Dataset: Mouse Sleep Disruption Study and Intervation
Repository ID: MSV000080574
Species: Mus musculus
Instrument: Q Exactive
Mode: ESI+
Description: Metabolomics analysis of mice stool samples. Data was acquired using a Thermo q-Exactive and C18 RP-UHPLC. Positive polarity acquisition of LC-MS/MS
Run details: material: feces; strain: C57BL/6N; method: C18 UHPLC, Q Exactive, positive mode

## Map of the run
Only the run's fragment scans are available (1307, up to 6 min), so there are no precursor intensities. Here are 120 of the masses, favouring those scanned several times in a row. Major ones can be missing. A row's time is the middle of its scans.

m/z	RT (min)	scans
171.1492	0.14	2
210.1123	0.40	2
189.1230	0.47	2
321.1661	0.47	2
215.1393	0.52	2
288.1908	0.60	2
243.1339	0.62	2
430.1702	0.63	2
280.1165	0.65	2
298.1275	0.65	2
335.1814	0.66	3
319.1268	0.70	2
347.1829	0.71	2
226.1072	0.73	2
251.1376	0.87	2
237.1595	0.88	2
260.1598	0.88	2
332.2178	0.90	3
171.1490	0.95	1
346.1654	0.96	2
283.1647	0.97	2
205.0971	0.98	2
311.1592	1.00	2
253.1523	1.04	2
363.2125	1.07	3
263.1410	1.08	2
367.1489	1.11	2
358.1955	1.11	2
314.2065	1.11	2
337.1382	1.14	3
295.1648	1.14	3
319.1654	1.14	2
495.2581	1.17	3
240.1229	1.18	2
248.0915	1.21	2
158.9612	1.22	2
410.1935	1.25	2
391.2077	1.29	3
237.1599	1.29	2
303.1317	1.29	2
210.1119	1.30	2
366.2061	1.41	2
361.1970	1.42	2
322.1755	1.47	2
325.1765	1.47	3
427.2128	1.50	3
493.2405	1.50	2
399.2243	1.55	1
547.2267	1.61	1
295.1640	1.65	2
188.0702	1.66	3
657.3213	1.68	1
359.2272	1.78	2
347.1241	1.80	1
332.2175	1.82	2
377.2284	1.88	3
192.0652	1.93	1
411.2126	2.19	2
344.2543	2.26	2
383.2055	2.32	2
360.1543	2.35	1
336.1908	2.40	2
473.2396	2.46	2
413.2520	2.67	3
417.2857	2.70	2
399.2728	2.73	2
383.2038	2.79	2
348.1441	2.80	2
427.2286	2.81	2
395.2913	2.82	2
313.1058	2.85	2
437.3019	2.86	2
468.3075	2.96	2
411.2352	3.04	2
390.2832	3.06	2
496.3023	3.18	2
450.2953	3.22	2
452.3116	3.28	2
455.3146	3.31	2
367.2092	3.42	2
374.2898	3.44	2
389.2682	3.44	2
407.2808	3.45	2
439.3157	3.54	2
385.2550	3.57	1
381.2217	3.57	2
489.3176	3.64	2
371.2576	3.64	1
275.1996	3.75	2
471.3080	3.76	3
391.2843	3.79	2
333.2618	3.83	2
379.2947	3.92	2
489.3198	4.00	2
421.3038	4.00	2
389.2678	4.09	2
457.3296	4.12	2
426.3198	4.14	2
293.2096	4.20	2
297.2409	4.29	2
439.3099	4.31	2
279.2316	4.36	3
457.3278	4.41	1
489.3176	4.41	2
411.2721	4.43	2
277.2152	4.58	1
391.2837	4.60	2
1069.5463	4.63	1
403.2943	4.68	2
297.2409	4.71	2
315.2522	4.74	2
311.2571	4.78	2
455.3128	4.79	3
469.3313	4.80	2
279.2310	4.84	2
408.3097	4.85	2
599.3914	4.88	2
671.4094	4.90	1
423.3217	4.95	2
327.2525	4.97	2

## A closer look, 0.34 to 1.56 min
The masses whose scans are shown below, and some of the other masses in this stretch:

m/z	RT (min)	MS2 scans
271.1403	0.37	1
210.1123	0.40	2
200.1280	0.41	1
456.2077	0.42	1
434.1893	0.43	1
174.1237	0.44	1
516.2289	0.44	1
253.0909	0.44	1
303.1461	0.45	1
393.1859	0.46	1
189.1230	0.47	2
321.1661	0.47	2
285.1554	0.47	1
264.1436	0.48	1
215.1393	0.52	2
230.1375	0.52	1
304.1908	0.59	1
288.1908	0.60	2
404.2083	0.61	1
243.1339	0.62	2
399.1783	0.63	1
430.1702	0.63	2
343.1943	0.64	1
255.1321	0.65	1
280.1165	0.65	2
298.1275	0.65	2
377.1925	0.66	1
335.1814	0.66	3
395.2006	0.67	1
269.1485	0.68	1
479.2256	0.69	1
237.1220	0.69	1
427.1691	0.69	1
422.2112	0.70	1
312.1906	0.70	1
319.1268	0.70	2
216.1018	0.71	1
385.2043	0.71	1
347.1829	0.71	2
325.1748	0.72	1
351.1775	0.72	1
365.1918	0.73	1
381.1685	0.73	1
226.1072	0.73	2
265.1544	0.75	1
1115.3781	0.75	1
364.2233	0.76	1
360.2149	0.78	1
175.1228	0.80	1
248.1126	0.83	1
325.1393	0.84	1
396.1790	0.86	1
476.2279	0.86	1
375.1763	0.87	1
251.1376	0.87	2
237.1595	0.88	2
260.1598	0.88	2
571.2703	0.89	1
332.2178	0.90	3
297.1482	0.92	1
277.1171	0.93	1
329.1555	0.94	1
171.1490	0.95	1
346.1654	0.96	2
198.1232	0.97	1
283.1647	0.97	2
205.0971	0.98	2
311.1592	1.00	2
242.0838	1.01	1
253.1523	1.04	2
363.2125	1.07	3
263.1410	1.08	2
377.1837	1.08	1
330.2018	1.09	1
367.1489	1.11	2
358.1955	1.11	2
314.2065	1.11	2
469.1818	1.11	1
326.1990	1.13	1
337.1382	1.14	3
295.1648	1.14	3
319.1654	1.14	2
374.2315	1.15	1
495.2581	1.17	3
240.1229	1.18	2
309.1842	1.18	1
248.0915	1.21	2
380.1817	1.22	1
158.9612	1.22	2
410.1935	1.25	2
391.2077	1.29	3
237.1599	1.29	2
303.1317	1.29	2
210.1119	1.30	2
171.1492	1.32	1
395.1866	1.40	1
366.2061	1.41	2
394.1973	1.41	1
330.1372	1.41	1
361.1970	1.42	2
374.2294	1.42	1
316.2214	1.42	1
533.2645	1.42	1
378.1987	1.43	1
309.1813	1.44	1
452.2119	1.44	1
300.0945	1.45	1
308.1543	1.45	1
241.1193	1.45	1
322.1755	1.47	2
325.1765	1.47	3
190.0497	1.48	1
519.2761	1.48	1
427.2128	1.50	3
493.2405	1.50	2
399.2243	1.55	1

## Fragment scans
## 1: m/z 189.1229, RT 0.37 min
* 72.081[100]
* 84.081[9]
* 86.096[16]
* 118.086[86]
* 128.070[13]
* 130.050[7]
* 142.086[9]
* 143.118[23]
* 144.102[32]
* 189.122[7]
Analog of Gly-Val (CC(C)C(NC(=O)CN)C(=O)O); mass difference +14.0157, +CH2. (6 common, 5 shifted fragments) Formula C8H16N2O3, [M+H]+. The link is tentative.
Annotated peaks:
72.081: C4H10N+ (loss of C4H7NO3)
84.081: C5H10N+ (loss of C3H7NO3)
86.096: C5H12N+ (loss of C3H5NO3)
118.086: C5H12NO2+ (loss of C3H5NO)
128.070: C6H10NO2+ (loss of C2H7NO)
142.086: C7H12NO2+ (loss of CH5NO)
143.118: C7H15N2O+ (loss of CH2O2)
144.102: C7H14NO2+ (loss of CH3NO)
189.122: C8H17N2O3+ (precursor)

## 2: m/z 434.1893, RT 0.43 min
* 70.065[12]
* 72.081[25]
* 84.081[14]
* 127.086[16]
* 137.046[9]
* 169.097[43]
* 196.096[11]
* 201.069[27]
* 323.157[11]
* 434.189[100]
Likely formula C17H31N5O4S2 ([M+H]+, ion C17H32N5O4S2+). This scan alone may not settle the call.
Annotated peaks:
70.065: C4H8N+
72.081: C4H10N+
84.081: C5H10N+
127.086: C6H11N2O+
169.097: C8H13N2O2+
196.096: C10H14NO3+
323.157: C12H27N4O2S2+ (loss of C5H5NO2)
434.189: C17H32N5O4S2+ (precursor)

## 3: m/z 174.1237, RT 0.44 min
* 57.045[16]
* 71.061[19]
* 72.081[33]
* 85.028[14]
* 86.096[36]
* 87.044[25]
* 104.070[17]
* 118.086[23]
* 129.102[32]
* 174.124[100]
Likely formula C7H15N3O2 ([M+H]+, ion C7H16N3O2+). Likely class: Carboxylic acids and derivatives.
Possible structures for C7H15N3O2 [M+H]+ (probability):
5% CN=C(N)NC(C(=O)O)C(C)C (in silico)
4% CN=C(NC)NCCCC(=O)O (in silico)
4% NIO, CC(=N)NCCCC(N)C(=O)O
87% not listed
Annotated peaks:
57.045: C2H5N2+ (loss of C5H11NO2)
71.061: C3H7N2+ (loss of C4H9NO2)
72.081: C4H10N+ (loss of C3H6N2O2)
85.028: C4H5O2+ (loss of C3H11N3)
86.096: C5H12N+ (loss of C2H4N2O2)
87.044: C4H7O2+ (loss of C3H9N3)
104.070: C4H10NO2+ (loss of C3H6N2)
118.086: C5H12NO2+ (loss of C2H4N2)
129.102: C6H13N2O+ (loss of CH3NO)
174.124: C7H16N3O2+ (precursor)

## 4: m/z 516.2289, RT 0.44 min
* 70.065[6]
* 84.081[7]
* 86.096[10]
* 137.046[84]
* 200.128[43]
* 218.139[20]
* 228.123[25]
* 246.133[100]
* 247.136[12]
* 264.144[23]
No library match. Formula: undetermined. By mass alone: 86.096 C5H12N+, 84.081 C5H10N+, 70.065 C4H8N+.

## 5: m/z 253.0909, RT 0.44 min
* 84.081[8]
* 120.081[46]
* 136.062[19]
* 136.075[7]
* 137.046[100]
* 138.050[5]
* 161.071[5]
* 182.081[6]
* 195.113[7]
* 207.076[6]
Likely Deoxyinosine, O=c1[nH]cnc2c1ncn2C1CC(O)C(CO)O1 (C10H12N4O4, [M+H]+). Likely class: Purine nucleosides.
Possible structures for C10H12N4O4 [M+H]+ (probability):
72% Deoxyinosine, O=c1[nH]cnc2c1ncn2C1CC(O)C(CO)O1
28% not listed
Annotated peaks:
84.081: C5H10N+ (loss of C5H3N3O4)
136.062: C4H10NO4+ (loss of C6H3N3)
136.075: C8H10NO+ (loss of C2H3N3O3)
137.046: C5H5N4O+ (*n1cnc2c(=O)[nH]cnc21)
161.071: C9H9N2O+ (loss of CH4N2O3)
182.081: C9H12NO3+ (loss of CHN3O)

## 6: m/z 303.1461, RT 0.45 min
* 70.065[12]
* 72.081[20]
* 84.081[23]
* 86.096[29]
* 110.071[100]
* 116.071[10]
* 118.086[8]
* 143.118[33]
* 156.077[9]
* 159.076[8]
Tentatively Histidinyl-Phenylalanine, NC(Cc1cnc[nH]1)C(=O)NC(Cc1ccccc1)C(=O)O or a related isomer (C15H18N4O3, [M+H]+). Likely class: Carboxylic acids and derivatives.
Possible structures for C15H18N4O3 [M+H]+ (probability):
34% Histidinyl-Phenylalanine, NC(Cc1cnc[nH]1)C(=O)NC(Cc1ccccc1)C(=O)O
5% Phe-his, NC(Cc1ccccc1)C(=O)NC(Cc1cnc[nH]1)C(=O)O
61% not listed
Annotated peaks:
70.065: C4H8N+
72.081: C4H10N+
84.081: C5H10N+
86.096: C5H12N+
110.071: C5H8N3+ (loss of C10H11NO3)
116.071: C5H10NO2+ (loss of C10H9N3O)
118.086: C5H12NO2+ (loss of C10H7N3O)
143.118: C7H15N2O+ (loss of C8H4N2O2)
156.077: C6H10N3O2+ (loss of C9H9NO)
159.076: C6H11N2O3+ (loss of C9H8N2)

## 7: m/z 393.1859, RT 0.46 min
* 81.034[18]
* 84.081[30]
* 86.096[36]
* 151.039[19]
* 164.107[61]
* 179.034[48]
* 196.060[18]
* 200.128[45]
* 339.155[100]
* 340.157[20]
Ion formula probably C16H29N2O9+.
Possible structures for C16H28N2O9 [M+H]+ (probability):
19% CCCCC(=O)NCC(O)C(O)C1OC(O)(C(=O)O)CC(O)C1NC(C)=O
5% CCC(C)C(=O)NCC(O)C(O)C1OC(O)(C(=O)O)CC(O)C1NC(C)=O
76% not listed
Annotated peaks:
81.034: C5H5O+
84.081: C5H10N+
86.096: C5H12N+
151.039: C8H7O3+
164.107: C10H14NO+
179.034: C9H7O4+
196.060: C9H10NO4+
200.128: C10H18NO3+ (loss of C6H11NO6)
339.155: C16H23N2O6+ (loss of 3 H2O)

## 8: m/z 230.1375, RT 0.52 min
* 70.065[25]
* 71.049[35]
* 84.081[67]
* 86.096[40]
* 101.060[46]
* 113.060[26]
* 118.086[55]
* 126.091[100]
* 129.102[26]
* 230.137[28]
Likely formula C11H19NO4 ([M+H]+, ion C11H20NO4+). Likely class: Carboxylic acids and derivatives.
Possible structures for C11H19NO4 [M+H]+ (probability):
12% CCCC(=O)CC(=O)NC(C(=O)O)C(C)C (in silico)
11% 3-methyl-2-(5-oxohexanoylamino)butanoic acid, CC(=O)CCCC(=O)NC(C(=O)O)C(C)C
77% not listed
Annotated peaks:
70.065: C4H8N+ (loss of C7H12O4)
71.049: C4H7O+ (loss of C7H13NO3)
84.081: C5H10N+ (loss of C6H10O4)
86.096: C5H12N+ (loss of C6H8O4)
101.060: C5H9O2+ (loss of C6H11NO2)
113.060: C6H9O2+ (loss of C5H11NO2)
118.086: C5H12NO2+ (loss of C6H8O2)
126.091: C7H12NO+ (loss of C4H8O3)
230.137: C11H20NO4+ (precursor)

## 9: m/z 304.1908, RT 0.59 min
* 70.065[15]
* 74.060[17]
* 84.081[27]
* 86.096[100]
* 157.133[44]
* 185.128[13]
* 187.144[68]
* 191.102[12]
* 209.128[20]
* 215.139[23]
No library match. Formula: undetermined. By mass alone: 86.096 C5H12N+, 84.081 C5H10N+, 74.060 C3H8NO+, 70.065 C4H8N+. Often a marker: 86.096 (leucine or isoleucine immonium), 84.081 (lysine or pipecolate immonium), 70.065 (proline immonium); isomers are possible.

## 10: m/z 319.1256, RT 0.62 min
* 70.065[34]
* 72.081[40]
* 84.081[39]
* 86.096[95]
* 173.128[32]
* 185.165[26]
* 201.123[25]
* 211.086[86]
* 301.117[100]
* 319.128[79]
Reads as metal adduct ion.

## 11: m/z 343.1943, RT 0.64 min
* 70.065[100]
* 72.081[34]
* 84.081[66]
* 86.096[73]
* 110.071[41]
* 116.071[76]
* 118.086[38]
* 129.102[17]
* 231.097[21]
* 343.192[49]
Likely formula C15H26N4O5 ([M+H]+, ion C15H27N4O5+). This scan alone may not settle the call.
Annotated peaks:
70.065: C4H8N+
72.081: C4H10N+
84.081: C5H10N+
86.096: C5H12N+
110.071: C5H8N3+
116.071: C5H10NO2+
118.086: C5H12NO2+
129.102: C6H13N2O+
231.097: C9H15N2O5+ (loss of C6H12N2)

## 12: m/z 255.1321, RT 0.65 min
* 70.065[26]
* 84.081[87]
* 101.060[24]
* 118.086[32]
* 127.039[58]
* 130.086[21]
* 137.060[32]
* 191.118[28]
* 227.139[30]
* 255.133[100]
Ion formula probably C12H19N2O4+.
Annotated peaks:
70.065: C4H8N+ (loss of C8H11NO4)
84.081: C5H10N+ (loss of C7H9NO4)
101.060: C5H9O2+ (loss of C7H10N2O2)
118.086: C5H12NO2+ (loss of C7H7NO2)
127.039: C6H7O3+ (loss of C6H12N2O)
137.060: C8H9O2+ (loss of C4H10N2O2)
191.118: C11H15N2O+ (loss of CH2O2 + H2O)
227.139: C11H19N2O3+ (loss of CO)
255.133: C12H19N2O4+ (precursor)

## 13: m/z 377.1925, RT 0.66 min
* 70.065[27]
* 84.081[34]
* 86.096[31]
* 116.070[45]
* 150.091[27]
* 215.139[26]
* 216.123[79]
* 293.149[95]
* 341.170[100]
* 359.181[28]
Likely formula C16H28N2O8 ([M+H]+, ion C16H29N2O8+). Likely class: Carboxylic acids and derivatives.
Possible structures for C16H28N2O8 [M+H]+ (probability):
9% CC(C)C(NCC(=O)C(O)C(O)C(O)CO)C(=O)N1CCCC1C(=O)O (in silico)
5% CC(C)C(NCC1(O)OC(CO)C(O)C1O)C(=O)N1CCCC1C(=O)O (in silico)
86% not listed
Annotated peaks:
70.065: C4H8N+
84.081: C5H10N+
86.096: C5H12N+
116.070: C5H10NO2+
150.091: C9H12NO+
215.139: C10H19N2O3+ (loss of C6H10O5)
216.123: C10H18NO4+ (loss of C6H11NO4)
293.149: C15H21N2O4+
341.170: C16H25N2O6+ (loss of 2 H2O)
359.181: C16H27N2O7+ (loss of H2O)

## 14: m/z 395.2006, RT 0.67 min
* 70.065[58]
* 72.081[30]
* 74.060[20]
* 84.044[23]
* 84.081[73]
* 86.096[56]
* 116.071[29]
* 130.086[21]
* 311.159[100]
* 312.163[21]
Likely formula C16H30N2O9 ([M+H]+, ion C16H31N2O9+).
Annotated peaks:
70.065: C4H8N+
72.081: C4H10N+
74.060: C3H8NO+
84.044: C4H6NO+
84.081: C5H10N+
86.096: C5H12N+
116.071: C5H10NO2+
311.159: C15H23N2O5+

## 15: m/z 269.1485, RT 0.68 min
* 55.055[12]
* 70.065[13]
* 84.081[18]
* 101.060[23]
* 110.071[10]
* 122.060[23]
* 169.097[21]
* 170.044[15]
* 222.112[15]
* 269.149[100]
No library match. Candidate ion formulas, none certain: C13H21N2O4+, score 0.84. Top candidate: [M+H]+ of C13H20N2O4. If C13H21N2O4+: assigned product ions: 222.112 C12H16NO3+, 170.044 C7H8NO4+, 169.097 C8H13N2O2+, 122.060 C7H8NO+, 101.060 C5H9O2+, 84.081 C5H10N+, 70.065 C4H8N+, 55.055 C4H7+.

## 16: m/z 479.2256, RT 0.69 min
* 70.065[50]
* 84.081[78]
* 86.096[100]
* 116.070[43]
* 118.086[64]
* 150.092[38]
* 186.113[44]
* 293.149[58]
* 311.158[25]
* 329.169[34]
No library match. Candidate ion formulas, none certain: C20H35N2O11+, score 0.08. By mass alone: 118.086 C5H12NO2+, 116.070 C5H10NO2+, 86.096 C5H12N+, 84.081 C5H10N+, 70.065 C4H8N+. Often a marker: 86.096 (leucine or isoleucine immonium), 84.081 (lysine or pipecolate immonium), 70.065 (proline immonium); isomers are possible.

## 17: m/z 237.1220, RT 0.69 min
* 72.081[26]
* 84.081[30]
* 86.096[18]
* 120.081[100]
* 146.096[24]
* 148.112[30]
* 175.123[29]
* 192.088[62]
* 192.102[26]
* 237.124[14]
Likely formula C12H16N2O3 ([M+H]+, ion C12H17N2O3+).
Annotated peaks:
72.081: C4H10N+ (loss of C8H7NO3)
84.081: C5H10N+ (loss of C7H7NO3)
86.096: C5H12N+ (loss of C7H5NO3)
146.096: C10H12N+ (loss of C2H5NO3)
148.112: C10H14N+ (loss of C2H3NO3)
175.123: C11H15N2+ (loss of CH2O3)
192.102: C11H14NO2+ (loss of CH3NO)
237.124: C12H17N2O3+ (precursor)

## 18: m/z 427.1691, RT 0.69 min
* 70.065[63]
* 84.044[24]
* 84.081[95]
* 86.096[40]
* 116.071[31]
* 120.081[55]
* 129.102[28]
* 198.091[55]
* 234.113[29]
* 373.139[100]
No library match. Candidate ion formulas, none certain: C19H27N2O9+, score 0.63. Top candidate: [M+H]+ of C19H26N2O9. If C19H27N2O9+: peaks explained: 373.139 C19H21N2O6+, 234.113 C13H16NO3+, 198.091 C13H12NO+, 129.102 C6H13N2O+, 116.071 C5H10NO2+, 86.096 C5H12N+, 84.081 C5H10N+, 84.044 C4H6NO+, 70.065 C4H8N+. Mass differences fit 3 H2O to 373.139.

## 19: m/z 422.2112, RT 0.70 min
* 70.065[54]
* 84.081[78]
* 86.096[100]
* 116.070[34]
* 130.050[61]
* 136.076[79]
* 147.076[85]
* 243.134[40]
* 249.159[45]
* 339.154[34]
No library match. Formula: undetermined. By mass alone: 130.050 C5H8NO3+, 116.070 C5H10NO2+, 86.096 C5H12N+, 84.081 C5H10N+, 70.065 C4H8N+. Often a marker: 86.096 (leucine or isoleucine immonium), 84.081 (lysine or pipecolate immonium), 70.065 (proline immonium); isomers are possible.

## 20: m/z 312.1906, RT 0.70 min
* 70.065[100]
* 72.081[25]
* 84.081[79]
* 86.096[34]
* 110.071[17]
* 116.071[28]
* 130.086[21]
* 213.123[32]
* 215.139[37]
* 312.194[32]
Likely formula C15H25N3O4 ([M+H]+, ion C15H26N3O4+).
Annotated peaks:
70.065: C4H8N+
72.081: C4H10N+
84.081: C5H10N+
86.096: C5H12N+
110.071: C5H8N3+
116.071: C5H10NO2+ (loss of C10H16N2O2)
213.123: C10H17N2O3+ (loss of C5H9NO)
215.139: C10H19N2O3+ (loss of C5H7NO)
312.194: C15H26N3O4+ (precursor)

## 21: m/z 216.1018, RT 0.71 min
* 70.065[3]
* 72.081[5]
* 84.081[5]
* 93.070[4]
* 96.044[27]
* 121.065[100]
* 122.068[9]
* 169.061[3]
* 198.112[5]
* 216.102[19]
Likely formula C13H13NO2 ([M+H]+, ion C13H14NO2+).
Annotated peaks:
84.081: C5H10N+ (loss of C8H4O2)
96.044: C5H6NO+ (loss of C8H8O)
121.065: C8H9O+ (loss of C5H5NO)
216.102: C13H14NO2+ (precursor)

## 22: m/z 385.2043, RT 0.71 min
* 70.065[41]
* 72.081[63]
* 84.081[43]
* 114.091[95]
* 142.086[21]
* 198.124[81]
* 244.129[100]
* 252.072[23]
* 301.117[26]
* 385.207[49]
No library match. Formula: undetermined. By mass alone: 84.081 C5H10N+, 72.081 C4H10N+, 70.065 C4H8N+. Often a marker: 84.081 (lysine or pipecolate immonium), 70.065 (proline immonium); isomers are possible.

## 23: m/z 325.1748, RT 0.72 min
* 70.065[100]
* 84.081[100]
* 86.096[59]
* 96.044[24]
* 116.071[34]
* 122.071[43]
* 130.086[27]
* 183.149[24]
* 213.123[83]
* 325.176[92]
Ion formula probably C16H25N2O5+. This ion alone may not settle the call.
Annotated peaks:
70.065: C4H8N+
84.081: C5H10N+
86.096: C5H12N+
96.044: C5H6NO+
116.071: C5H10NO2+
183.149: C10H19N2O+ (loss of C6H6O4)
213.123: C10H17N2O3+ (loss of C6H8O2)
325.176: C16H25N2O5+ (precursor)

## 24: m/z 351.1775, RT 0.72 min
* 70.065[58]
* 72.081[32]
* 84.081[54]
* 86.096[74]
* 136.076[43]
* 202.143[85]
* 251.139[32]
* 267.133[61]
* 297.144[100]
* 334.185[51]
Likely formula C14H26N2O8 ([M+H]+, ion C14H27N2O8+). Likely class: Carboxylic acids and derivatives.
Possible structures for C14H26N2O8 [M+H]+ (probability):
10% CC(C)CC(NC(=O)CNCC(=O)C(O)C(O)C(O)CO)C(=O)O (in silico)
3% CCC(C)C(NC(=O)CNCC(=O)C(O)C(O)C(O)CO)C(=O)O (in silico)
87% not listed
Annotated peaks:
70.065: C4H8N+
72.081: C4H10N+
84.081: C5H10N+
86.096: C5H12N+
136.076: C8H10NO+
202.143: C10H20NO3+ (loss of C4H7NO5)
251.139: C13H19N2O3+
267.133: C13H19N2O4+
297.144: C14H21N2O5+ (loss of 3 H2O)

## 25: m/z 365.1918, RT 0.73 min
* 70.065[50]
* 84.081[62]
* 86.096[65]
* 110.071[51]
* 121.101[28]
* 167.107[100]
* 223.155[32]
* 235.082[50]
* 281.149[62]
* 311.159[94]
Likely formula C15H28N2O8 ([M+H]+, ion C15H29N2O8+). This scan alone may not settle the call.
Annotated peaks:
70.065: C4H8N+
84.081: C5H10N+
86.096: C5H12N+
121.101: C9H13+
167.107: C10H15O2+ (loss of C5H14N2O6)
223.155: C10H23O5+ (loss of C5H6N2O3)
235.082: C9H15O7+ (loss of C6H14N2O)
281.149: C14H21N2O4+
311.159: C15H23N2O5+ (loss of 3 H2O)

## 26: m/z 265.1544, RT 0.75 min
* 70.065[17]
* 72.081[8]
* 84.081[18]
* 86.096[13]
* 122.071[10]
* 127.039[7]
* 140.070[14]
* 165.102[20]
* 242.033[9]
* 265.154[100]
Likely formula C14H20N2O3 ([M+H]+, ion C14H21N2O3+).
Annotated peaks:
70.065: C4H8N+ (loss of C10H13NO3)
72.081: C4H10N+ (loss of C10H11NO3)
84.081: C5H10N+ (loss of C9H11NO3)
86.096: C5H12N+ (loss of C9H9NO3)
127.039: C6H7O3+ (loss of C8H14N2)
140.070: C7H10NO2+ (loss of C7H11NO)
165.102: C9H13N2O+ (loss of C5H8O2)
265.154: C14H21N2O3+ (precursor)

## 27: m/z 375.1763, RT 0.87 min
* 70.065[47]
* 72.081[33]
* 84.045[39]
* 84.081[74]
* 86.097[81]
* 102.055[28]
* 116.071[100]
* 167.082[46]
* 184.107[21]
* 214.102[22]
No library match. Candidate ion formulas, none certain: C16H27N2O8+, score 0.16. By mass alone: 116.071 C5H10NO2+, 102.055 C4H8NO2+, 86.097 C5H12N+, 84.081 C5H10N+, 84.045 C4H6NO+, 72.081 C4H10N+, 70.065 C4H8N+. Often a marker: 86.097 (leucine or isoleucine immonium), 84.081 (lysine or pipecolate immonium), 84.045 (glutamate or glutamine fragment); isomers are possible.

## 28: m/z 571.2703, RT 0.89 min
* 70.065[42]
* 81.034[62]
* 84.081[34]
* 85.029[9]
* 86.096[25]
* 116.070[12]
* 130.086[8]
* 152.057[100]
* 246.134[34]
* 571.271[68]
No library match. Formula: undetermined. By mass alone: 116.070 C5H10NO2+, 86.096 C5H12N+, 85.029 C4H5O2+, 84.081 C5H10N+, 70.065 C4H8N+. Often a marker: 86.096 (leucine or isoleucine immonium), 84.081 (lysine or pipecolate immonium), 70.065 (proline immonium); isomers are possible.

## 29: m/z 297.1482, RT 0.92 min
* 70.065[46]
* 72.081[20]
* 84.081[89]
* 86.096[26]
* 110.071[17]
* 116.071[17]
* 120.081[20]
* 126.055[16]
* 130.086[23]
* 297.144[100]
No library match. Formula: undetermined. By mass alone: 116.071 C5H10NO2+, 86.096 C5H12N+, 84.081 C5H10N+, 72.081 C4H10N+, 70.065 C4H8N+. Often a marker: 86.096 (leucine or isoleucine immonium), 84.081 (lysine or pipecolate immonium), 70.065 (proline immonium); isomers are possible.

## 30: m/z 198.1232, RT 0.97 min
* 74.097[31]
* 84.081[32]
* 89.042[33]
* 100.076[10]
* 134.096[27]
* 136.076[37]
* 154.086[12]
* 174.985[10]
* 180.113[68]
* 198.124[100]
Likely formula C9H15N3O2 ([M+H]+, ion C9H16N3O2+).
Possible structures for C9H15N3O2 [M+H]+ (probability):
11% 2-amino-6-imidazol-1-ylhexanoic acid, NC(CCCCn1ccnc1)C(=O)O
89% not listed
Annotated peaks:
74.097: C4H12N+ (loss of C5H4N2O2)
84.081: C5H10N+ (loss of C4H6N2O2)
100.076: C5H10NO+ (loss of C4H6N2O)
136.076: C8H10NO+ (loss of CH6N2O)
154.086: C8H12NO2+ (loss of CH4N2)
180.113: C9H14N3O+ (loss of H2O)
198.124: C9H16N3O2+ (precursor)

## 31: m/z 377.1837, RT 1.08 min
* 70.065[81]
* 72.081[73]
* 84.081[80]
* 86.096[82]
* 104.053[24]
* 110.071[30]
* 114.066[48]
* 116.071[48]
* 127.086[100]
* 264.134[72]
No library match. Formula: undetermined. By mass alone: 116.071 C5H10NO2+, 86.096 C5H12N+, 84.081 C5H10N+, 72.081 C4H10N+, 70.065 C4H8N+. Often a marker: 86.096 (leucine or isoleucine immonium), 84.081 (lysine or pipecolate immonium), 70.065 (proline immonium); isomers are possible.

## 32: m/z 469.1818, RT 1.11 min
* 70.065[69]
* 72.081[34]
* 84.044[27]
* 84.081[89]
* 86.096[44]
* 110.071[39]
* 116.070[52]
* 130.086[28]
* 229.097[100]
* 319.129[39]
Likely formula C21H28N2O10 ([M+H]+, ion C21H29N2O10+). This scan alone may not settle the call.
Annotated peaks:
70.065: C4H8N+
72.081: C4H10N+
84.044: C4H6NO+
84.081: C5H10N+
86.096: C5H12N+
116.070: C5H10NO2+
229.097: C13H13N2O2+
319.129: C16H19N2O5+ (loss of C5H10O5)

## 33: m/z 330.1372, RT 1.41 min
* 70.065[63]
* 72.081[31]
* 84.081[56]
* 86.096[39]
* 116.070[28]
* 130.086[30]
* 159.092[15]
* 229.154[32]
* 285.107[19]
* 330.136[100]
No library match. Formula: undetermined. By mass alone: 116.070 C5H10NO2+, 86.096 C5H12N+, 84.081 C5H10N+, 72.081 C4H10N+, 70.065 C4H8N+. Often a marker: 86.096 (leucine or isoleucine immonium), 84.081 (lysine or pipecolate immonium), 70.065 (proline immonium); isomers are possible.

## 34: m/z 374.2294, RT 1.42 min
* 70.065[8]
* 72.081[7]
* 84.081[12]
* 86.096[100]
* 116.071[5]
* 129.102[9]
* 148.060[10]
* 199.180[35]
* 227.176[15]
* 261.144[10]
Tentatively Ile-Ile-Glu, CCC(C)C(N)C(=O)NC(C(=O)NC(CCC(=O)O)C(=O)O)C(C)CC or a related isomer (C17H31N3O6, [M+H]+).
Possible structures for C17H31N3O6 [M+H]+ (probability):
16% Ile-Ile-Glu, CCC(C)C(N)C(=O)NC(C(=O)NC(CCC(=O)O)C(=O)O)C(C)CC
10% Leu-Leu-Glu, CC(C)CC(N)C(=O)NC(CC(C)C)C(=O)NC(CCC(=O)O)C(=O)O
7% Ile-Leu-Glu, CCC(C)C(N)C(=O)NC(CC(C)C)C(=O)NC(CCC(=O)O)C(=O)O
5% Leu-Ile-Glu, CCC(C)C(NC(=O)C(N)CC(C)C)C(=O)NC(CCC(=O)O)C(=O)O
62% not listed
Annotated peaks:
70.065: C4H8N+
72.081: C4H10N+
84.081: C5H10N+
86.096: C5H12N+
116.071: C5H10NO2+
129.102: C6H13N2O+
148.060: C5H10NO4+
199.180: C11H23N2O+ (loss of C6H9NO5)
227.176: C12H23N2O2+ (loss of C5H9NO4)
261.144: C11H21N2O5+ (loss of C6H11NO)

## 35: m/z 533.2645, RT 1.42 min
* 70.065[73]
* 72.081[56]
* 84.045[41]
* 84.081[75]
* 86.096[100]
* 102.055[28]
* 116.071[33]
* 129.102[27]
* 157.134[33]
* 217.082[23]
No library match. Formula: undetermined. By mass alone: 116.071 C5H10NO2+, 102.055 C4H8NO2+, 86.096 C5H12N+, 84.081 C5H10N+, 84.045 C4H6NO+, 72.081 C4H10N+, 70.065 C4H8N+. Often a marker: 86.096 (leucine or isoleucine immonium), 84.081 (lysine or pipecolate immonium), 84.045 (glutamate or glutamine fragment); isomers are possible.

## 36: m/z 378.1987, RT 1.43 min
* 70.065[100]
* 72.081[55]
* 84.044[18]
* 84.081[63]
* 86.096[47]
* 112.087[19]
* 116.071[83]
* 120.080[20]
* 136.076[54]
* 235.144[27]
Tentatively Val-Tyr-Pro, CC(C)C(N)C(=O)NC(Cc1ccc(O)cc1)C(=O)N1CCCC1C(=O)O or a related isomer (C19H27N3O5, [M+H]+). Likely class: Carboxylic acids and derivatives.
Possible structures for C19H27N3O5 [M+H]+ (probability):
25% Val-Tyr-Pro, CC(C)C(N)C(=O)NC(Cc1ccc(O)cc1)C(=O)N1CCCC1C(=O)O
21% Tyr-Val-Pro, CC(C)C(NC(=O)C(N)Cc1ccc(O)cc1)C(=O)N1CCCC1C(=O)O
54% not listed
Annotated peaks:
70.065: C4H8N+
72.081: C4H10N+
84.044: C4H6NO+
84.081: C5H10N+
86.096: C5H12N+
112.087: C5H10N3+
116.071: C5H10NO2+
136.076: C8H10NO+
235.144: C13H19N2O2+ (loss of C6H9NO3)

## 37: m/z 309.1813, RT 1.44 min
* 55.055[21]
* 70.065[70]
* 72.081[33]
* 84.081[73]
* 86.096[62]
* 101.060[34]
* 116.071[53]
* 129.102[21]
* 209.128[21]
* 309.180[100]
Likely formula C16H24N2O4 ([M+H]+, ion C16H25N2O4+).
Annotated peaks:
55.055: C4H7+
70.065: C4H8N+
72.081: C4H10N+
84.081: C5H10N+
86.096: C5H12N+
101.060: C5H9O2+
116.071: C5H10NO2+ (loss of C11H15NO2)
129.102: C6H13N2O+ (loss of C10H12O3)
209.128: C11H17N2O2+ (loss of C5H8O2)
309.180: C16H25N2O4+ (precursor)

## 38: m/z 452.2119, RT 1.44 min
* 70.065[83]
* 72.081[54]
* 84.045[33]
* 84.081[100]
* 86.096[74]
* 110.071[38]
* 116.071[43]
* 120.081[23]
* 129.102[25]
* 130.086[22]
Ion formula probably C19H34NO11+. This ion alone may not settle the call.
Annotated peaks:
70.065: C4H8N+
72.081: C4H10N+
84.045: C4H6NO+
84.081: C5H10N+
86.096: C5H12N+
116.071: C5H10NO2+

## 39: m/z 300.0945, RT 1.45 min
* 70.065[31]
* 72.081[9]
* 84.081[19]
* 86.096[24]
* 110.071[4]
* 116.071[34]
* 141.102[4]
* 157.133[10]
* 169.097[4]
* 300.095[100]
Ion formula probably C13H15N3NaO4+. This ion alone may not settle the call.
Annotated peaks:
70.065: C4H8N+
72.081: C4H10N+
84.081: C5H10N+
86.096: C5H12N+
110.071: C5H8N3+ (loss of C8H7NaO4)
116.071: C5H10NO2+ (loss of C8H5N2NaO2)
141.102: C7H13N2O+ (loss of C6H2NNaO3)
300.095: C13H15N3NaO4+ (precursor)

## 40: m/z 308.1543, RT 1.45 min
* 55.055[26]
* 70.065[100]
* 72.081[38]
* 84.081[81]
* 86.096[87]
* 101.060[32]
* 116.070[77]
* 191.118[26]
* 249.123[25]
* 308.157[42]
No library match. Formula: undetermined. By mass alone: 116.070 C5H10NO2+, 86.096 C5H12N+, 84.081 C5H10N+, 72.081 C4H10N+, 70.065 C4H8N+, 55.055 C4H7+. Often a marker: 86.096 (leucine or isoleucine immonium), 84.081 (lysine or pipecolate immonium), 70.065 (proline immonium); isomers are possible.

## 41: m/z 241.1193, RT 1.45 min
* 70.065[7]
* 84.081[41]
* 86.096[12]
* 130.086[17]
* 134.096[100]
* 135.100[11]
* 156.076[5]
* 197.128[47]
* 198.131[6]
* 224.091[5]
Likely formula C11H16N2O4 ([M+H]+, ion C11H17N2O4+). Likely class: Carboxylic acids and derivatives. This scan alone may not settle the call.
Possible structures for C11H16N2O4 [M+H]+ (probability):
10% NC(CCCCn1cccc1C(=O)O)C(=O)O (in silico)
90% not listed
Annotated peaks:
70.065: C4H8N+ (loss of C7H9NO4)
84.081: C5H10N+ (loss of C6H7NO4)
86.096: C5H12N+ (loss of C6H5NO4)
134.096: C9H12N+ (loss of C2H5NO4)
197.128: C10H17N2O2+ (loss of CO2)
224.091: C11H14NO4+ (loss of NH3)

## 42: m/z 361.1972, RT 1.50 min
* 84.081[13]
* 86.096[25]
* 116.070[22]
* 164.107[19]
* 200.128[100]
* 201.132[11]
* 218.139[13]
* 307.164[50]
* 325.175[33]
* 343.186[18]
Likely formula C16H28N2O7 ([M+H]+, ion C16H29N2O7+). Likely class: Carboxylic acids and derivatives.
Annotated peaks:
84.081: C5H10N+
86.096: C5H12N+
116.070: C5H10NO2+
164.107: C10H14NO+ (loss of C6H15NO6)
200.128: C10H18NO3+ (loss of C6H11NO4)
218.139: C10H20NO4+ (loss of C6H9NO3)
307.164: C16H23N2O4+ (loss of 3 H2O)
325.175: C16H25N2O5+ (loss of 2 H2O)
343.186: C16H27N2O6+ (loss of H2O)

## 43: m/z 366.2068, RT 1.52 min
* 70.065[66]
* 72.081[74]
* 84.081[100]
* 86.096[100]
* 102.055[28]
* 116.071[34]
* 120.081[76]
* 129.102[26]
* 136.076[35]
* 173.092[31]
Ion formula probably C14H33NNaO8+. This ion alone may not settle the call.
Annotated peaks:
70.065: C4H8N+
72.081: C4H10N+
84.081: C5H10N+
86.096: C5H12N+
102.055: C4H8NO2+
116.071: C5H10NO2+
136.076: C8H10NO+

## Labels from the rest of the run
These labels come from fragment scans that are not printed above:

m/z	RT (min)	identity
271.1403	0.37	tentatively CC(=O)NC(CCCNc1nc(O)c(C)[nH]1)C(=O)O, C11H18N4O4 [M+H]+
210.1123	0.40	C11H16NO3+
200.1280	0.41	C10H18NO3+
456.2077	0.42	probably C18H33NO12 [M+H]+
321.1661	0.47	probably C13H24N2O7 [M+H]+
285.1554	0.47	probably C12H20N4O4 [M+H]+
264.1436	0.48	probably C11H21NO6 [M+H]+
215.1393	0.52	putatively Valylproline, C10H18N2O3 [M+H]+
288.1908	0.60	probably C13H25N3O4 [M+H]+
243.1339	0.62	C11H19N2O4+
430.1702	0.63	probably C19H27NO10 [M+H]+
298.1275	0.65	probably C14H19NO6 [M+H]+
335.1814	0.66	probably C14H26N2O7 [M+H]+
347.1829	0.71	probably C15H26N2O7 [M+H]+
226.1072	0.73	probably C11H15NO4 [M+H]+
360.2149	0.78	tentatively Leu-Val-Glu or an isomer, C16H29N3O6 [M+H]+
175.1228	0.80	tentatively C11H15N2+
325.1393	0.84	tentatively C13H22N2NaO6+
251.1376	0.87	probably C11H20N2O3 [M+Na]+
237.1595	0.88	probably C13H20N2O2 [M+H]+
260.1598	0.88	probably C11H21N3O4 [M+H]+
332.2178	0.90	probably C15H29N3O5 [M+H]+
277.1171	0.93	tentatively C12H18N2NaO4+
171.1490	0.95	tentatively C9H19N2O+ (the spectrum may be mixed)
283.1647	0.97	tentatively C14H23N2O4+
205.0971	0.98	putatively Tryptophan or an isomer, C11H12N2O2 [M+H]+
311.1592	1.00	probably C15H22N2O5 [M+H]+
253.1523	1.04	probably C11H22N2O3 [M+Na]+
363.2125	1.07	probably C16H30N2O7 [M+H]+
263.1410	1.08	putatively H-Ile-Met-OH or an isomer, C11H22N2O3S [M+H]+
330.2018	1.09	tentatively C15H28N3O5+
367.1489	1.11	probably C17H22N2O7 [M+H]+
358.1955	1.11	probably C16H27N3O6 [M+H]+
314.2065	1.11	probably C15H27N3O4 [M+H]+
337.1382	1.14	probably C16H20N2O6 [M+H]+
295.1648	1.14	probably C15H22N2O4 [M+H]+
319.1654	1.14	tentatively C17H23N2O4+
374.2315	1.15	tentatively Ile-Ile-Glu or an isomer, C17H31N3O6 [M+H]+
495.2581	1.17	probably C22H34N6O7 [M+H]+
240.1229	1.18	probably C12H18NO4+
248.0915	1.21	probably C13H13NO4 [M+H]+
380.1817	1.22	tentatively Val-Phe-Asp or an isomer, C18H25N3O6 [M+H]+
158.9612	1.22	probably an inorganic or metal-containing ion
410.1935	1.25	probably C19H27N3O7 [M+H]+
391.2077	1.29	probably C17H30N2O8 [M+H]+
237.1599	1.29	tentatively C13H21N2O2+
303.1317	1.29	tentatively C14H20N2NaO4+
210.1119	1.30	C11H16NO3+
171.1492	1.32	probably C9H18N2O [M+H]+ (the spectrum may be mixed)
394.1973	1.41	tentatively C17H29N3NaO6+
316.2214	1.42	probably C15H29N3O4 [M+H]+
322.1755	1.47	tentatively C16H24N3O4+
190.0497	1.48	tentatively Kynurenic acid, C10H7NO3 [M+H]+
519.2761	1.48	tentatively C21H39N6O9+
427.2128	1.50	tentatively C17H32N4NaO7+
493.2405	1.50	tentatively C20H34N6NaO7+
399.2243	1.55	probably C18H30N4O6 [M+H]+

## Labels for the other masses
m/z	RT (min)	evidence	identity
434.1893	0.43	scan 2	probably C17H31N5O4S2 [M+H]+
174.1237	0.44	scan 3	probably C7H15N3O2 [M+H]+
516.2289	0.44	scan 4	unknown
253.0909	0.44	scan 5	likely Deoxyinosine, C10H12N4O4 [M+H]+
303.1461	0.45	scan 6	tentatively Histidinyl-Phenylalanine or an isomer, C15H18N4O3 [M+H]+
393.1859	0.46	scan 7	tentatively C16H29N2O9+
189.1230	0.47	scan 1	probably C8H16N2O3 [M+H]+
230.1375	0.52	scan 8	probably C11H19NO4 [M+H]+
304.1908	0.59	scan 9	unknown
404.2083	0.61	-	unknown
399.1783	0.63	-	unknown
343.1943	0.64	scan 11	probably C15H26N4O5 [M+H]+
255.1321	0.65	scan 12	tentatively C12H19N2O4+
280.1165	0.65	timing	probably [M+H-H2O]+ of the molecule that gives 298.1275 (C14H19NO6)
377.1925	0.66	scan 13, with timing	probably [M+H-H2O]+ of the molecule that gives 395.2006 (C16H30N2O9)
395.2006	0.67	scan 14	probably C16H30N2O9 [M+H]+
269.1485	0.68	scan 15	unknown
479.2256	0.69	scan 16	unknown
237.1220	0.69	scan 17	probably C12H16N2O3 [M+H]+
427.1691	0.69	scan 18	unknown
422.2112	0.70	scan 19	unknown
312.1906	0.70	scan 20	probably C15H25N3O4 [M+H]+
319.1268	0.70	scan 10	probably a metal adduct ion
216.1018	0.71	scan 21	probably C13H13NO2 [M+H]+
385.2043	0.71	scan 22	unknown
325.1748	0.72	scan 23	tentatively C16H25N2O5+
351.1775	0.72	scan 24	probably C14H26N2O8 [M+H]+
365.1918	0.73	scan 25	probably C15H28N2O8 [M+H]+
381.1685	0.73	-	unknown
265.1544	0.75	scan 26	probably C14H20N2O3 [M+H]+
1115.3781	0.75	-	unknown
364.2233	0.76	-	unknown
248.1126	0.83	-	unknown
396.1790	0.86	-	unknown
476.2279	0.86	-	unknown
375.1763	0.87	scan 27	unknown
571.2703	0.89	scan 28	unknown
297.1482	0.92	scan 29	unknown
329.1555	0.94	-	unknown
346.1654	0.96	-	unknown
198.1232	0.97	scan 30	probably C9H15N3O2 [M+H]+
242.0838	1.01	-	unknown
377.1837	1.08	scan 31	unknown
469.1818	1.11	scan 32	probably C21H28N2O10 [M+H]+
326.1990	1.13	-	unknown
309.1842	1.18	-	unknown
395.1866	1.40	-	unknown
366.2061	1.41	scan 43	tentatively C14H33NNaO8+
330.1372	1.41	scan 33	unknown
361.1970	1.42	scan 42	probably C16H28N2O7 [M+H]+
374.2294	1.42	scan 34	tentatively Ile-Ile-Glu or an isomer, C17H31N3O6 [M+H]+
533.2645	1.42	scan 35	unknown
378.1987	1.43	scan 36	tentatively Val-Tyr-Pro or an isomer, C19H27N3O5 [M+H]+
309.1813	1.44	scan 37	probably C16H24N2O4 [M+H]+
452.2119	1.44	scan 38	tentatively C19H34NO11+
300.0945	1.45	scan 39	tentatively C13H15N3NaO4+
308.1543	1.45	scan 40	unknown
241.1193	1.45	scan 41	probably C11H16N2O4 [M+H]+
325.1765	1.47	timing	probably [M+H-2H2O]+ of the molecule that gives 361.1970 (C16H28N2O7)

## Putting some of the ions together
- At 0.65 min, 2 masses probably come from one molecule, C14H19NO6: 298.1275 [M+H]+ and 280.1165 [M+H-H2O]+.
- At 0.67 min, 2 masses probably come from one molecule, C16H30N2O9: 395.2006 [M+H]+ and 377.1925 [M+H-H2O]+.
- At 1.42 min, 2 masses probably come from one molecule, C16H28N2O7: 361.1970 [M+H]+ and 325.1765 [M+H-2H2O]+.